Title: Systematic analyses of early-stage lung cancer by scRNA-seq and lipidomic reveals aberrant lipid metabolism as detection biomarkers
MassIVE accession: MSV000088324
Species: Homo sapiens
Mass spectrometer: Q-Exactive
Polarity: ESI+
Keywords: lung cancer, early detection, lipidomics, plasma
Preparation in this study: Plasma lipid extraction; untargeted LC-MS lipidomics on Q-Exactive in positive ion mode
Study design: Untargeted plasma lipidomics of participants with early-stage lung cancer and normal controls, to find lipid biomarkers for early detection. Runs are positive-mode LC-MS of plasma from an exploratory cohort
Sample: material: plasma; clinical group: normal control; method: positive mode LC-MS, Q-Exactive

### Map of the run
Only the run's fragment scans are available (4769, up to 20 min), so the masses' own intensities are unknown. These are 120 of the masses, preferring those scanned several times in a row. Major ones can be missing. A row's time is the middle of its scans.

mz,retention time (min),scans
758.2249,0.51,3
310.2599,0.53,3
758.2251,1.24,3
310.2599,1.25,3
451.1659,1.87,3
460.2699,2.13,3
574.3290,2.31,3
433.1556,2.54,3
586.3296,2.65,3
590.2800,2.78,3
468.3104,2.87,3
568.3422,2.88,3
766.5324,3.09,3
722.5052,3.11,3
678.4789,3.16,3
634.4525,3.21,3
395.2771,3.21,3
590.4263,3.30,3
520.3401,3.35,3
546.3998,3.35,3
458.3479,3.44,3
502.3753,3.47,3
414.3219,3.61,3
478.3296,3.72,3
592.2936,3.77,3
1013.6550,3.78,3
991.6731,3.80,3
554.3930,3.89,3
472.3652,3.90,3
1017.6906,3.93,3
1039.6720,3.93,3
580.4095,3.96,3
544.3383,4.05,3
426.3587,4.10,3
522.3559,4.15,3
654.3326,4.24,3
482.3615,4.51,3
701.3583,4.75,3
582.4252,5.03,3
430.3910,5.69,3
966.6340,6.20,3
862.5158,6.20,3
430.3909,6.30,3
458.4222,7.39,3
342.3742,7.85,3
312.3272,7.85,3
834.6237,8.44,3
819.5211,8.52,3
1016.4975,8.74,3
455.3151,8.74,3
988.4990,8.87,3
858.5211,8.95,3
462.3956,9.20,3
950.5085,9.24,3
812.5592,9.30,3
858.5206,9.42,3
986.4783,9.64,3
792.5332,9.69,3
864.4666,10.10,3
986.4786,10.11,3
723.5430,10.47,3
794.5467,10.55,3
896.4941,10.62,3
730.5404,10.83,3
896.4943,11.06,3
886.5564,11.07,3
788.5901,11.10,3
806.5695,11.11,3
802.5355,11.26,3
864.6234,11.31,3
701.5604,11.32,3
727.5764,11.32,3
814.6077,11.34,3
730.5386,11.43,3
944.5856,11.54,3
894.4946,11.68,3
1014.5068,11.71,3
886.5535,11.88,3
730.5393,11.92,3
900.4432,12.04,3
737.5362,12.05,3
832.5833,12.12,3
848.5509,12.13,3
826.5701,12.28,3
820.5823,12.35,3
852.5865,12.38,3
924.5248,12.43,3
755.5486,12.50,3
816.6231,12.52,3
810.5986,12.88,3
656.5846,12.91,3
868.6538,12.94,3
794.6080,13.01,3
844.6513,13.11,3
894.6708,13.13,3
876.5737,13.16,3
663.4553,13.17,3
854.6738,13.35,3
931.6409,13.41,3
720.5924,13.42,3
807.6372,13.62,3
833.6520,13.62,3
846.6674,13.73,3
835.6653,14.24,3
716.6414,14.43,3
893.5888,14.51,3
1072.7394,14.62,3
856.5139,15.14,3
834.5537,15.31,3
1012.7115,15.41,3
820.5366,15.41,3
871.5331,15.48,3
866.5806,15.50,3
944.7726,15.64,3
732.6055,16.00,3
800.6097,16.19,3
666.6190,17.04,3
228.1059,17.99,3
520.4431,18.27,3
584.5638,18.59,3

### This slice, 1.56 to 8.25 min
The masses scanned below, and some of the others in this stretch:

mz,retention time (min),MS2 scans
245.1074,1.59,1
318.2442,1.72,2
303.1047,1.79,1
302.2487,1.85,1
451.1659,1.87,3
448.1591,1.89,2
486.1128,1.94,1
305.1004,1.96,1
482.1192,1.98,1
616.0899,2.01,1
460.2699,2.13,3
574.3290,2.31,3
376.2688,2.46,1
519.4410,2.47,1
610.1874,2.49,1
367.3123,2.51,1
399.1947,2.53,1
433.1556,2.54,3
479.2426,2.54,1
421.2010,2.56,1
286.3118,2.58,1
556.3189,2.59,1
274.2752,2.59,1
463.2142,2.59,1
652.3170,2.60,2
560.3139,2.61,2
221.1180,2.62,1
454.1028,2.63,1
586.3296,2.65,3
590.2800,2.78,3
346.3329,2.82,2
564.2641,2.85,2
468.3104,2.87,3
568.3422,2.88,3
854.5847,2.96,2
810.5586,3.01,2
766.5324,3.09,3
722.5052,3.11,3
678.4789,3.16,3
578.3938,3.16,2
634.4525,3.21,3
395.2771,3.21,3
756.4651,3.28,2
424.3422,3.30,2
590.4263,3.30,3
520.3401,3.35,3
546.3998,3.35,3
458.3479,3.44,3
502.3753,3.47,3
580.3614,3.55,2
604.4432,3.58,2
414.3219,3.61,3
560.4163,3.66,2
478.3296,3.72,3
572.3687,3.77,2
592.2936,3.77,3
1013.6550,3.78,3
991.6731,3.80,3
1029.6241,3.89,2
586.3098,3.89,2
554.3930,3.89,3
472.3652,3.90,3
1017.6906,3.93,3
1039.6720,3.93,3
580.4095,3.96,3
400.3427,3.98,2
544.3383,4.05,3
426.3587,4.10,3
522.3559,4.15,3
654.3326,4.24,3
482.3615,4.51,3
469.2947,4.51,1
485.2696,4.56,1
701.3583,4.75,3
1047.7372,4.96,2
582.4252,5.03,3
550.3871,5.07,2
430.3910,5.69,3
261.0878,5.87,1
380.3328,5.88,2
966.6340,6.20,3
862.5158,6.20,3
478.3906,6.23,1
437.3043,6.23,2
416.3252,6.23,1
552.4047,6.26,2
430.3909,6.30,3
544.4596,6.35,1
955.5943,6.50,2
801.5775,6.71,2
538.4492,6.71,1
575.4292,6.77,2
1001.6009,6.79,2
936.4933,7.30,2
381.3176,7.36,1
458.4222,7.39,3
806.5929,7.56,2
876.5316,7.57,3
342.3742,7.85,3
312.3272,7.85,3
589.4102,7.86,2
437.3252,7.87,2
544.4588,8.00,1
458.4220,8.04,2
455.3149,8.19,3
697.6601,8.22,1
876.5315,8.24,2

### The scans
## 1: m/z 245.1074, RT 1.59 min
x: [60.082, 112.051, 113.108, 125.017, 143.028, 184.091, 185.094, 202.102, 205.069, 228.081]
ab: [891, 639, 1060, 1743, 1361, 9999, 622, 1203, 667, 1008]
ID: Best ion formula, uncertain: C9H17N4O2S+. Confidence 0.76.
Peaks: 60.082 C3H10N+; 112.051 C4H6N3O+; 113.108 C6H13N2+; 125.017 C5H5N2S+; 143.028 C5H7N2OS+; 184.091 C8H14N3S+ loss of CH3NO2; 202.102 C8H16N3OS+ loss of HNCO; 228.081 C9H14N3O2S+ loss of NH3

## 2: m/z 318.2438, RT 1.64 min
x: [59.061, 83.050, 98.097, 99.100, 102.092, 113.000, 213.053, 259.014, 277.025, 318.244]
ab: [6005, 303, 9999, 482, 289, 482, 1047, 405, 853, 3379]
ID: Likely formula C20H31NO2 ([M+H]+, ion C20H32NO2+). Confidence 0.95.
Peaks: 98.097 C6H12N+; 318.244 precursor

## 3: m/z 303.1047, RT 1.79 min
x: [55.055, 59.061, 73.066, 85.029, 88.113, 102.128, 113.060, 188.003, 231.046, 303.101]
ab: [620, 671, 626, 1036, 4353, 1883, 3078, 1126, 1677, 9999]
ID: By mass alone: 102.128 C6H16N+, 88.113 C5H14N+, 85.029 C4H5O2+, 59.061 C2H7N2+, 55.055 C4H7+.

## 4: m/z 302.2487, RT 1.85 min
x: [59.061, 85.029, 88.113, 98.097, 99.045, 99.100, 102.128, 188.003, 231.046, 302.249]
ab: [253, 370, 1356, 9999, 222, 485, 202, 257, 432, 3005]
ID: Likely OC(CCN1CCCCC1)(c1ccccc1)C1CCCCC1 (C20H31NO, [M+H]+). Confidence 0.87. Likely class: Organonitrogen compounds.
Peaks: 88.113 C5H14N+; 98.097 C6H12N+ from *CN1CCCCC1; 302.249 precursor
Possible structures for C20H31NO [M+H]+ (probability): OC(CCN1CCCCC1)(c1ccccc1)C1CCCCC1 0.87; none of these 0.13

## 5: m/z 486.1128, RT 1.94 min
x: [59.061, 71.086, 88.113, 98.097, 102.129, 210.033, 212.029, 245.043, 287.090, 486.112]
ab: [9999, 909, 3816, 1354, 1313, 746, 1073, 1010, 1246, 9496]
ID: [M+K]+ of C23H27Cl2N3O2; best candidate, uncertain: Aripiprazole, O=C1CCc2ccc(OCCCCN3CCN(c4cccc(Cl)c4Cl)CC3)cc2N1. Another ion of the same compound would help confirm this. Confidence 0.69.
Peaks: 59.061 C2H7N2+; 71.086 C5H11+; 88.113 C5H14N+; 98.097 C6H12N+; 102.129 C6H16N+; 212.029 C13H7ClN+; 486.112 precursor

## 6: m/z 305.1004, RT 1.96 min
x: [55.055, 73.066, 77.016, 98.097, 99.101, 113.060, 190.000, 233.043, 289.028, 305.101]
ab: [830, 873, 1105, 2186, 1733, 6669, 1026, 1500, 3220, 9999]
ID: By mass alone: 98.097 C6H12N+, 55.055 C4H7+.

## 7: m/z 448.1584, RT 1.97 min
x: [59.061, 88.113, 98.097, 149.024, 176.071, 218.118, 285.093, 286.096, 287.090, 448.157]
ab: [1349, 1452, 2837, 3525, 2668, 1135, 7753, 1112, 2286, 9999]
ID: Elutes with scan 5, and the two masses fit one molecule, C23H27Cl2N3O2, as [M+K]+ there and [M+H]+ here. Tentative: Aripiprazole (C23H27Cl2N3O2, [M+H]+), O=C1CCc2ccc(OCCCCN3CCN(c4cccc(Cl)c4Cl)CC3)cc2N1, or a close isomer. Compound class: Organoheterocyclic compounds > Diazinanes.
Peaks: 98.097 C6H12N+; 176.071 C10H10NO2+; 218.118 C13H16NO2+; 285.093 C14H19Cl2N2+; 448.157 precursor

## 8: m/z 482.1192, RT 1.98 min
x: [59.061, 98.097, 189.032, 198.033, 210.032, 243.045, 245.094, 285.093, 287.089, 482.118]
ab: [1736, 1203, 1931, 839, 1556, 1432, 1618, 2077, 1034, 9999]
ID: By mass alone: 98.097 C6H12N+, 59.061 C2H7N2+.

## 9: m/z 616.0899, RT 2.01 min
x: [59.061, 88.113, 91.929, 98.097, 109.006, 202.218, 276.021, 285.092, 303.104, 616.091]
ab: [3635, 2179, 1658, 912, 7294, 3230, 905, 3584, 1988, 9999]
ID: By mass alone: 98.097 C6H12N+, 88.113 C5H14N+, 59.061 C2H7N2+.

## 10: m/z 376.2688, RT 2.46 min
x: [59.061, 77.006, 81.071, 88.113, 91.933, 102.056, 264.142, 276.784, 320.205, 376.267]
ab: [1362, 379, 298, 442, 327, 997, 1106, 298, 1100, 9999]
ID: Ion formula C17H39NNaO6+; adduct and structure open. Another ion of the same compound would help confirm this.

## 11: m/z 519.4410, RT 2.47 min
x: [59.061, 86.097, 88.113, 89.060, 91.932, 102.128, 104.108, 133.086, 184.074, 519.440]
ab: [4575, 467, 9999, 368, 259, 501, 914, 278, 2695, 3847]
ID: Ion formula C31H60NaO4+; adduct and structure open. Another ion of the same compound would help confirm this. Some main peaks are unassigned, so the spectrum may be mixed.

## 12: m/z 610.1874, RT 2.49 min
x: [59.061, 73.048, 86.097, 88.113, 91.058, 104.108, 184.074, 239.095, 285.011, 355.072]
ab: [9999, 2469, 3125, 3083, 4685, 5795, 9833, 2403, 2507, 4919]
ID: Reads as siloxane background ion. This scan alone may not settle the call. Confidence 0.93.

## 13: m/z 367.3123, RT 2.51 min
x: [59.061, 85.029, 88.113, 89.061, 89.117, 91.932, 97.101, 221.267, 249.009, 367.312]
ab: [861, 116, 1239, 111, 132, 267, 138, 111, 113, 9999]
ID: By mass alone: 97.101 C7H13+, 89.061 C4H9O2+, 88.113 C5H14N+, 85.029 C4H5O2+, 59.061 C2H7N2+. Ranked ion formulas (unconfirmed): C25H39N2+, score 0.42.

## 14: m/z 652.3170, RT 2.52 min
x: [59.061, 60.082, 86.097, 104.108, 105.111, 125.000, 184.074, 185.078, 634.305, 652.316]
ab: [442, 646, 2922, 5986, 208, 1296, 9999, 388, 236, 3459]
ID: By mass alone: 104.108 C5H14NO+, 86.097 C5H12N+, 60.082 C3H10N+. Possible markers: 104.108 (choline).

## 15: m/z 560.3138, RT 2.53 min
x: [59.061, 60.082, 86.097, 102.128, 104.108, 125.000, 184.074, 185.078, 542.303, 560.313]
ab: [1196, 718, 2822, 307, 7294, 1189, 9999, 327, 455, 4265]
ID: By mass alone: 104.108 C5H14NO+, 86.097 C5H12N+, 60.082 C3H10N+, 59.061 C2H7N2+. Possible markers: 104.108 (choline). Ranked ion formulas (unconfirmed): C33H42N3O5+, score 0.19.

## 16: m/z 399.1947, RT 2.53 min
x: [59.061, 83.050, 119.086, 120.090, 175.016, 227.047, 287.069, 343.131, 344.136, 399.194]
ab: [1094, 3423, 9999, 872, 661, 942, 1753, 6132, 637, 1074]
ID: By mass alone: 119.086 C9H11+, 59.061 C2H7N2+. Ranked ion formulas (unconfirmed): C22H27N2O5+, score 0.09.

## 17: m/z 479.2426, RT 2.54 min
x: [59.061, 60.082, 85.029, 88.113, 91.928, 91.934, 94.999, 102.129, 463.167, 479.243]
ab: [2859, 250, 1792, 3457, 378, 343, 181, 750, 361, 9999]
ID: By mass alone: 102.129 C6H16N+, 88.113 C5H14N+, 85.029 C4H5O2+, 60.082 C3H10N+, 59.061 C2H7N2+. Possible markers: 85.029 (the acylcarnitine marker).

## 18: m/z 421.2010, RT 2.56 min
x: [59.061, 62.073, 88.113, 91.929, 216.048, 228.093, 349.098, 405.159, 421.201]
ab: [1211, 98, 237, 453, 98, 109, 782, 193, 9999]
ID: By mass alone: 88.113 C5H14N+, 59.061 C2H7N2+.

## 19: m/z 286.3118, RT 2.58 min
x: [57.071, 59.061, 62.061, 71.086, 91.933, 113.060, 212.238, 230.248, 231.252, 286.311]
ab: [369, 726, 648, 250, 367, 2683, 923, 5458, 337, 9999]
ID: Best ion formula, uncertain: C18H40NO+. Confidence 0.80.
Peaks: 57.071 C4H9+; 62.061 C2H8NO+; 71.086 C5H11+; 212.238 C14H30N+ loss of C4H10O; 230.248 C14H32NO+ loss of C4H8; 286.311 precursor

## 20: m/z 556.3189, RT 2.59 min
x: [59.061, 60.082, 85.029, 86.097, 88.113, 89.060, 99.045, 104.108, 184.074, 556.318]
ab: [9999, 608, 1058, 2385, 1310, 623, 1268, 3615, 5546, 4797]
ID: By mass alone: 104.108 C5H14NO+, 89.060 C4H9O2+, 88.113 C5H14N+, 86.097 C5H12N+, 85.029 C4H5O2+, 60.082 C3H10N+, 59.061 C2H7N2+. Possible markers: 104.108 (choline).

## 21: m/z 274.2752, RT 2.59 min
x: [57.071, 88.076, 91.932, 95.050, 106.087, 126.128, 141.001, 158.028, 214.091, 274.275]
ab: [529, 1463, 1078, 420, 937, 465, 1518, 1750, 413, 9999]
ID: Ion formula C16H36NO2+; adduct and structure open.

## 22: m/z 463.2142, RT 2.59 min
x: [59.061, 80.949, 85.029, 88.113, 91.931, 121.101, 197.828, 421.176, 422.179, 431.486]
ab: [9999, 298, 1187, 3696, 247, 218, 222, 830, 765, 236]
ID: By mass alone: 88.113 C5H14N+, 85.029 C4H5O2+, 59.061 C2H7N2+. Ranked ion formulas (unconfirmed): C29H27N4O2+, score 0.13.

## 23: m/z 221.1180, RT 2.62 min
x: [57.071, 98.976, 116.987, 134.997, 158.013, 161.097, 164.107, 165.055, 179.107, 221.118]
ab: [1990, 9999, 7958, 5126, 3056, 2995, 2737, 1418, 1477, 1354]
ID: Likely formula C13H16O3 ([M+H]+, ion C13H17O3+). Some main peaks are unassigned, so the spectrum may be mixed.

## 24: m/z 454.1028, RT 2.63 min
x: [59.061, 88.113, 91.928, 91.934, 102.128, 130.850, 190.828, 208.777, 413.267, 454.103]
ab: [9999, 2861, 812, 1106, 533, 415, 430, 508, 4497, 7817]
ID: By mass alone: 102.128 C6H16N+, 88.113 C5H14N+, 59.061 C2H7N2+.

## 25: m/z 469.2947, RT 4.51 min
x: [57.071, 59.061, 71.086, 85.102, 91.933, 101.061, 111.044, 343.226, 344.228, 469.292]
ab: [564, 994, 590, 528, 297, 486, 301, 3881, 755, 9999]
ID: By mass alone: 85.102 C6H13+, 71.086 C5H11+, 59.061 C2H7N2+, 57.071 C4H9+.

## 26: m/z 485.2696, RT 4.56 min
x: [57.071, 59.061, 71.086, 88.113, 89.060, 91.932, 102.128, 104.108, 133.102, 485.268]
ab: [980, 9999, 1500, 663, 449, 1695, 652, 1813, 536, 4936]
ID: By mass alone: 133.102 C10H13+, 104.108 C5H14NO+, 102.128 C6H16N+, 88.113 C5H14N+, 71.086 C5H11+, 59.061 C2H7N2+, 57.071 C4H9+. Possible markers: 104.108 (choline).

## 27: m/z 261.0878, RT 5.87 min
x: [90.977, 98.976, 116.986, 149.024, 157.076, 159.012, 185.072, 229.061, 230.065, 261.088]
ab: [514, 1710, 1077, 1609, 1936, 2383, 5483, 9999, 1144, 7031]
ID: Probably not a sample metabolite as such: calcium adduct ion, CaC7H20NO5Na+. Confidence 0.60.

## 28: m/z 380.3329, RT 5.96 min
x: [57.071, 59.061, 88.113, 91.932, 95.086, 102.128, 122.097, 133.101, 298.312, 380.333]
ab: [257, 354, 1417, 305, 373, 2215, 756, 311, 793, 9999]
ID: By mass alone: 102.128 C6H16N+, 95.086 C7H11+, 88.113 C5H14N+, 59.061 C2H7N2+, 57.071 C4H9+.

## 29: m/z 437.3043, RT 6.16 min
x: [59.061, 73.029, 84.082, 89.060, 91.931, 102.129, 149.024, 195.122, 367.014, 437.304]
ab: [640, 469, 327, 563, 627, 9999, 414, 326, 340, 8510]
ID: By mass alone: 102.129 C6H16N+, 89.060 C4H9O2+, 59.061 C2H7N2+.

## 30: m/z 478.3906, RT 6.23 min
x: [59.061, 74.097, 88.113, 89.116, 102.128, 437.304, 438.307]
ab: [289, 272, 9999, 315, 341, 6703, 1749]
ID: Ion formula C29H52NO4+; adduct and structure open. This scan alone may not settle the call. Confidence 0.95.
Peaks: 88.113 C5H14N+

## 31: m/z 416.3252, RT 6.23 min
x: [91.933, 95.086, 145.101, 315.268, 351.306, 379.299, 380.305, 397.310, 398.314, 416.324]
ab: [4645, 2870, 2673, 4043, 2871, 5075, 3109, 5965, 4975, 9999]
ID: Neutral losses: 2 H2O to 380.305. By mass alone: 95.086 C7H11+.

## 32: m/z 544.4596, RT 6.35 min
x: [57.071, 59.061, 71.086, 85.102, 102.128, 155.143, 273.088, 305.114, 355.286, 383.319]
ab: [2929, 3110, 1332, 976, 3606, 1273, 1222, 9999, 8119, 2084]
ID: Ion formula C31H62NO6+; adduct and structure open. Confidence 0.94. Likely class: Glycerolipids.
Peaks: 57.071 C4H9+; 71.086 C5H11+; 85.102 C6H13+; 155.143 C10H19O+; 355.286 C21H39O4+; 383.319 C23H43O4+

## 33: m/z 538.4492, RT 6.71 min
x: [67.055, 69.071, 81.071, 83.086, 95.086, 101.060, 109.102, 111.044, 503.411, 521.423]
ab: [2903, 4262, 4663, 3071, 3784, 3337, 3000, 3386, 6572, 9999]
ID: Best ion formula, uncertain: C32H60NO5+. Confidence 0.56.
Peaks: 67.055 C5H7+; 69.071 C5H9+; 81.071 C6H9+; 83.086 C6H11+; 95.086 C7H11+; 101.060 C5H9O2+; 109.102 C8H13+; 111.044 C6H7O2+; 503.411 C32H55O4+ loss of H2O + NH3; 521.423 C32H57O5+ loss of NH3

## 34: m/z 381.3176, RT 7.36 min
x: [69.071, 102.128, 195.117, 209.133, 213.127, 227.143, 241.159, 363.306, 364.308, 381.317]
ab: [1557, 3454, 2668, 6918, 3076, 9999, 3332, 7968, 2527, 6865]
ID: Ion formula C27H41O+; adduct and structure open. Confidence 0.99.
Peaks: 69.071 C5H9+; 195.117 C15H15+; 209.133 C16H17+; 213.127 C15H17O+; 227.143 C16H19O+; 241.159 C17H21O+; 363.306 C27H39+ loss of H2O; 381.317 precursor

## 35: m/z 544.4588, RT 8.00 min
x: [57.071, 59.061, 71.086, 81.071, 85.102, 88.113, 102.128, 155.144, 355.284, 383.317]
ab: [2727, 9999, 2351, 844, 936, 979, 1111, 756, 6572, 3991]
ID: Ion formula C31H62NO6+; adduct and structure open. Confidence 1.00. Likely class: Glycerolipids.
Peaks: 57.071 C4H9+; 71.086 C5H11+; 81.071 C6H9+; 85.102 C6H13+; 155.144 C10H19O+; 355.284 C21H39O4+; 383.317 C23H43O4+

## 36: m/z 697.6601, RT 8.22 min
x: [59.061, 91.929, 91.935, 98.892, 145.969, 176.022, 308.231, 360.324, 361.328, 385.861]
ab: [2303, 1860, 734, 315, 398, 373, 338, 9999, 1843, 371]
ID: Ion formula C44H86N2NaO2+; adduct and structure open. Another ion of the same compound would help confirm this. Confidence 0.95.
Peaks: 59.061 C2H7N2+; 360.324 C22H43NNaO+

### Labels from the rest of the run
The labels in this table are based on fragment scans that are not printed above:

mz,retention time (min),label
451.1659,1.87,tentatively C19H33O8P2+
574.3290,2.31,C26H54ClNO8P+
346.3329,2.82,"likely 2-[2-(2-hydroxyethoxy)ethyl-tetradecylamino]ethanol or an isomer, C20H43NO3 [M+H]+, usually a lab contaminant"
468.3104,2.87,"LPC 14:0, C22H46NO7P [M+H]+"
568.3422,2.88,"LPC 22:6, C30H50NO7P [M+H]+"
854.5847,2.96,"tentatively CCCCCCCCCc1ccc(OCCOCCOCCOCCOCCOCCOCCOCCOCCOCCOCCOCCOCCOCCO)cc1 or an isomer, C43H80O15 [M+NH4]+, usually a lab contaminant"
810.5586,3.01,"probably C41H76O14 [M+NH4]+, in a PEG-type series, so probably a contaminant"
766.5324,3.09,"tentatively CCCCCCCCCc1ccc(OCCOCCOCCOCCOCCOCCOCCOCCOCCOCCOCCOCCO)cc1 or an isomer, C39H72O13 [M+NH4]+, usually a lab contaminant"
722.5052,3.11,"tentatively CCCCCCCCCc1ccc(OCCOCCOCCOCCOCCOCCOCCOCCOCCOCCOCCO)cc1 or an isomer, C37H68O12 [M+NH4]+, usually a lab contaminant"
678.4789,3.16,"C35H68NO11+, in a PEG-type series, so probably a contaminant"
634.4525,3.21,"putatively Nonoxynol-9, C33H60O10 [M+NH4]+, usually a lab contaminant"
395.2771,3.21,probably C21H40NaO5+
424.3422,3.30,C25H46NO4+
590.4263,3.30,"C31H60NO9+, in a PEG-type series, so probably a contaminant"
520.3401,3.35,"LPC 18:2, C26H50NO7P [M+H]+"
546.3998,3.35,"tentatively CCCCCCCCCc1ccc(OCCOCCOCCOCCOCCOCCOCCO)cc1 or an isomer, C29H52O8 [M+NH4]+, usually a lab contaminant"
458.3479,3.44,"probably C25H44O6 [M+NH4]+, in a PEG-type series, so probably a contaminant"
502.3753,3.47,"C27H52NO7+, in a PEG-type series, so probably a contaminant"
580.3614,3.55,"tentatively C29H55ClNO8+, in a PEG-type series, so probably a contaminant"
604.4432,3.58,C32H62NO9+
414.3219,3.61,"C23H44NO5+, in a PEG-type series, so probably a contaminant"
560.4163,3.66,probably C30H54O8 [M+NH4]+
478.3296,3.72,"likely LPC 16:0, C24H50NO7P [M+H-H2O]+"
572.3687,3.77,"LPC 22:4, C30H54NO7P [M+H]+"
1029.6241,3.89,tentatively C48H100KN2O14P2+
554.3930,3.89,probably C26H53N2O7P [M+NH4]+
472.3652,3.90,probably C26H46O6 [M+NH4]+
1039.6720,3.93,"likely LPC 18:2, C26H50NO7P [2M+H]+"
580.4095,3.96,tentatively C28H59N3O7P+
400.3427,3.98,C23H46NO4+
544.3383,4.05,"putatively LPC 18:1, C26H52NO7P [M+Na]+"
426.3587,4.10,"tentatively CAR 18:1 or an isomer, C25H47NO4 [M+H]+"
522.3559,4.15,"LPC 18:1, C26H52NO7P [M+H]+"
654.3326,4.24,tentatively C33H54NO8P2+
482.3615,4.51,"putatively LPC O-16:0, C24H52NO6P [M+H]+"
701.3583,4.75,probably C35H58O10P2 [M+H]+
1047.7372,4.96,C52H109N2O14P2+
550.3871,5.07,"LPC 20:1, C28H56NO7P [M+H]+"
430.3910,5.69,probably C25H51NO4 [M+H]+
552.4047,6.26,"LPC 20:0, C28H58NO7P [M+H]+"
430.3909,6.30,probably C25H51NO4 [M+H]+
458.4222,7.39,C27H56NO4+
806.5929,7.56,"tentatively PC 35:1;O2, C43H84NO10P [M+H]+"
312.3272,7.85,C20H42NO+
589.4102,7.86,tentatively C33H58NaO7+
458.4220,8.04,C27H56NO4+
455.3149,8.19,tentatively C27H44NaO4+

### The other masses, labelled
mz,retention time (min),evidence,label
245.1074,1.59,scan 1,tentatively C9H17N4O2S+
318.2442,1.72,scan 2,probably C20H31NO2 [M+H]+
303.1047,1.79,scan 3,no label
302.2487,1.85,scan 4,"likely OC(CCN1CCCCC1)(c1ccccc1)C1CCCCC1, C20H31NO [M+H]+"
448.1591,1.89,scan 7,"tentatively Aripiprazole or an isomer, C23H27Cl2N3O2 [M+H]+"
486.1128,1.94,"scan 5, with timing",probably [M+K]+ of the molecule that gives 448.1591 (tentatively Aripiprazole or an isomer)
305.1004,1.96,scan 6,no label
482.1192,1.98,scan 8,no label
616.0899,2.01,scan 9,no label
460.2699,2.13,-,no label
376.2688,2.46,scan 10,probably C17H39NNaO6+
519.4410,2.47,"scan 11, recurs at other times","probably C31H60NaO4+ (the spectrum may be mixed) (perhaps background, or a peak's tail)"
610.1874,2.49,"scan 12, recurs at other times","probably a siloxane background ion (perhaps background, or a peak's tail)"
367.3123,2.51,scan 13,no label
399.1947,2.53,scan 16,no label
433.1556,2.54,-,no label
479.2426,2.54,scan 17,no label
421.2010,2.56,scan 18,no label
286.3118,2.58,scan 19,tentatively C18H40NO+
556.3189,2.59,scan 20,no label
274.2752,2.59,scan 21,probably C16H36NO2+
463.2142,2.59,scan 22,no label
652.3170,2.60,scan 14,no label
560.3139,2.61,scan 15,no label
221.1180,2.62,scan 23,probably C13H16O3 [M+H]+ (the spectrum may be mixed)
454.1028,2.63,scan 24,no label
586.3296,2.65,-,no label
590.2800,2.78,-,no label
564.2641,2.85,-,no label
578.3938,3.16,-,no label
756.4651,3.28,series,"probably a PEG-type polymer or detergent, in a series 44.026 Da apart in neutral mass"
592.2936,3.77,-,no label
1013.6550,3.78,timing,probably [2M+Na]+ of the molecule that gives 478.3296 (likely LPC 16:0)
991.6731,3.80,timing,probably [2M+H]+ of the molecule that gives 478.3296 (likely LPC 16:0)
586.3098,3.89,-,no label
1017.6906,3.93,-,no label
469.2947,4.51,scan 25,no label
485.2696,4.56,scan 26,no label
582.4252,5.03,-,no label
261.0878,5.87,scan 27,probably a calcium adduct ion
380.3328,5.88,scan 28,no label
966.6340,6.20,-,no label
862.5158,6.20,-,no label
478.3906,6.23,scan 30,probably C29H52NO4+
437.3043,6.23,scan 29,no label
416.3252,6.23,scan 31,no label
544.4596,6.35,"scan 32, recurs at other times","C31H62NO6+ (perhaps background, or a peak's tail)"
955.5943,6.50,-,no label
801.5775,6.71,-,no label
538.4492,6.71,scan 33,tentatively C32H60NO5+
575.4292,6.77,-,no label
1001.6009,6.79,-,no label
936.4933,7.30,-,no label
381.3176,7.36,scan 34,C27H41O+
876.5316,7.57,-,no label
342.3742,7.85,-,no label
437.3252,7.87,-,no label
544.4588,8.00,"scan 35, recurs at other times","C31H62NO6+ (perhaps background, or a peak's tail)"
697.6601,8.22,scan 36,probably C44H86N2NaO2+
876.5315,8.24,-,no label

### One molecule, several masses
- At 1.89 min, 2 masses probably come from one molecule, tentatively Aripiprazole or an isomer (C23H27Cl2N3O2): 448.1591 [M+H]+ and 486.1128 [M+K]+.
- At 3.72 min, 3 masses probably come from one molecule, likely LPC 16:0 (C24H50NO7P): 478.3296 [M+H-H2O]+, 991.6731 [2M+H]+ and 1013.6550 [2M+Na]+.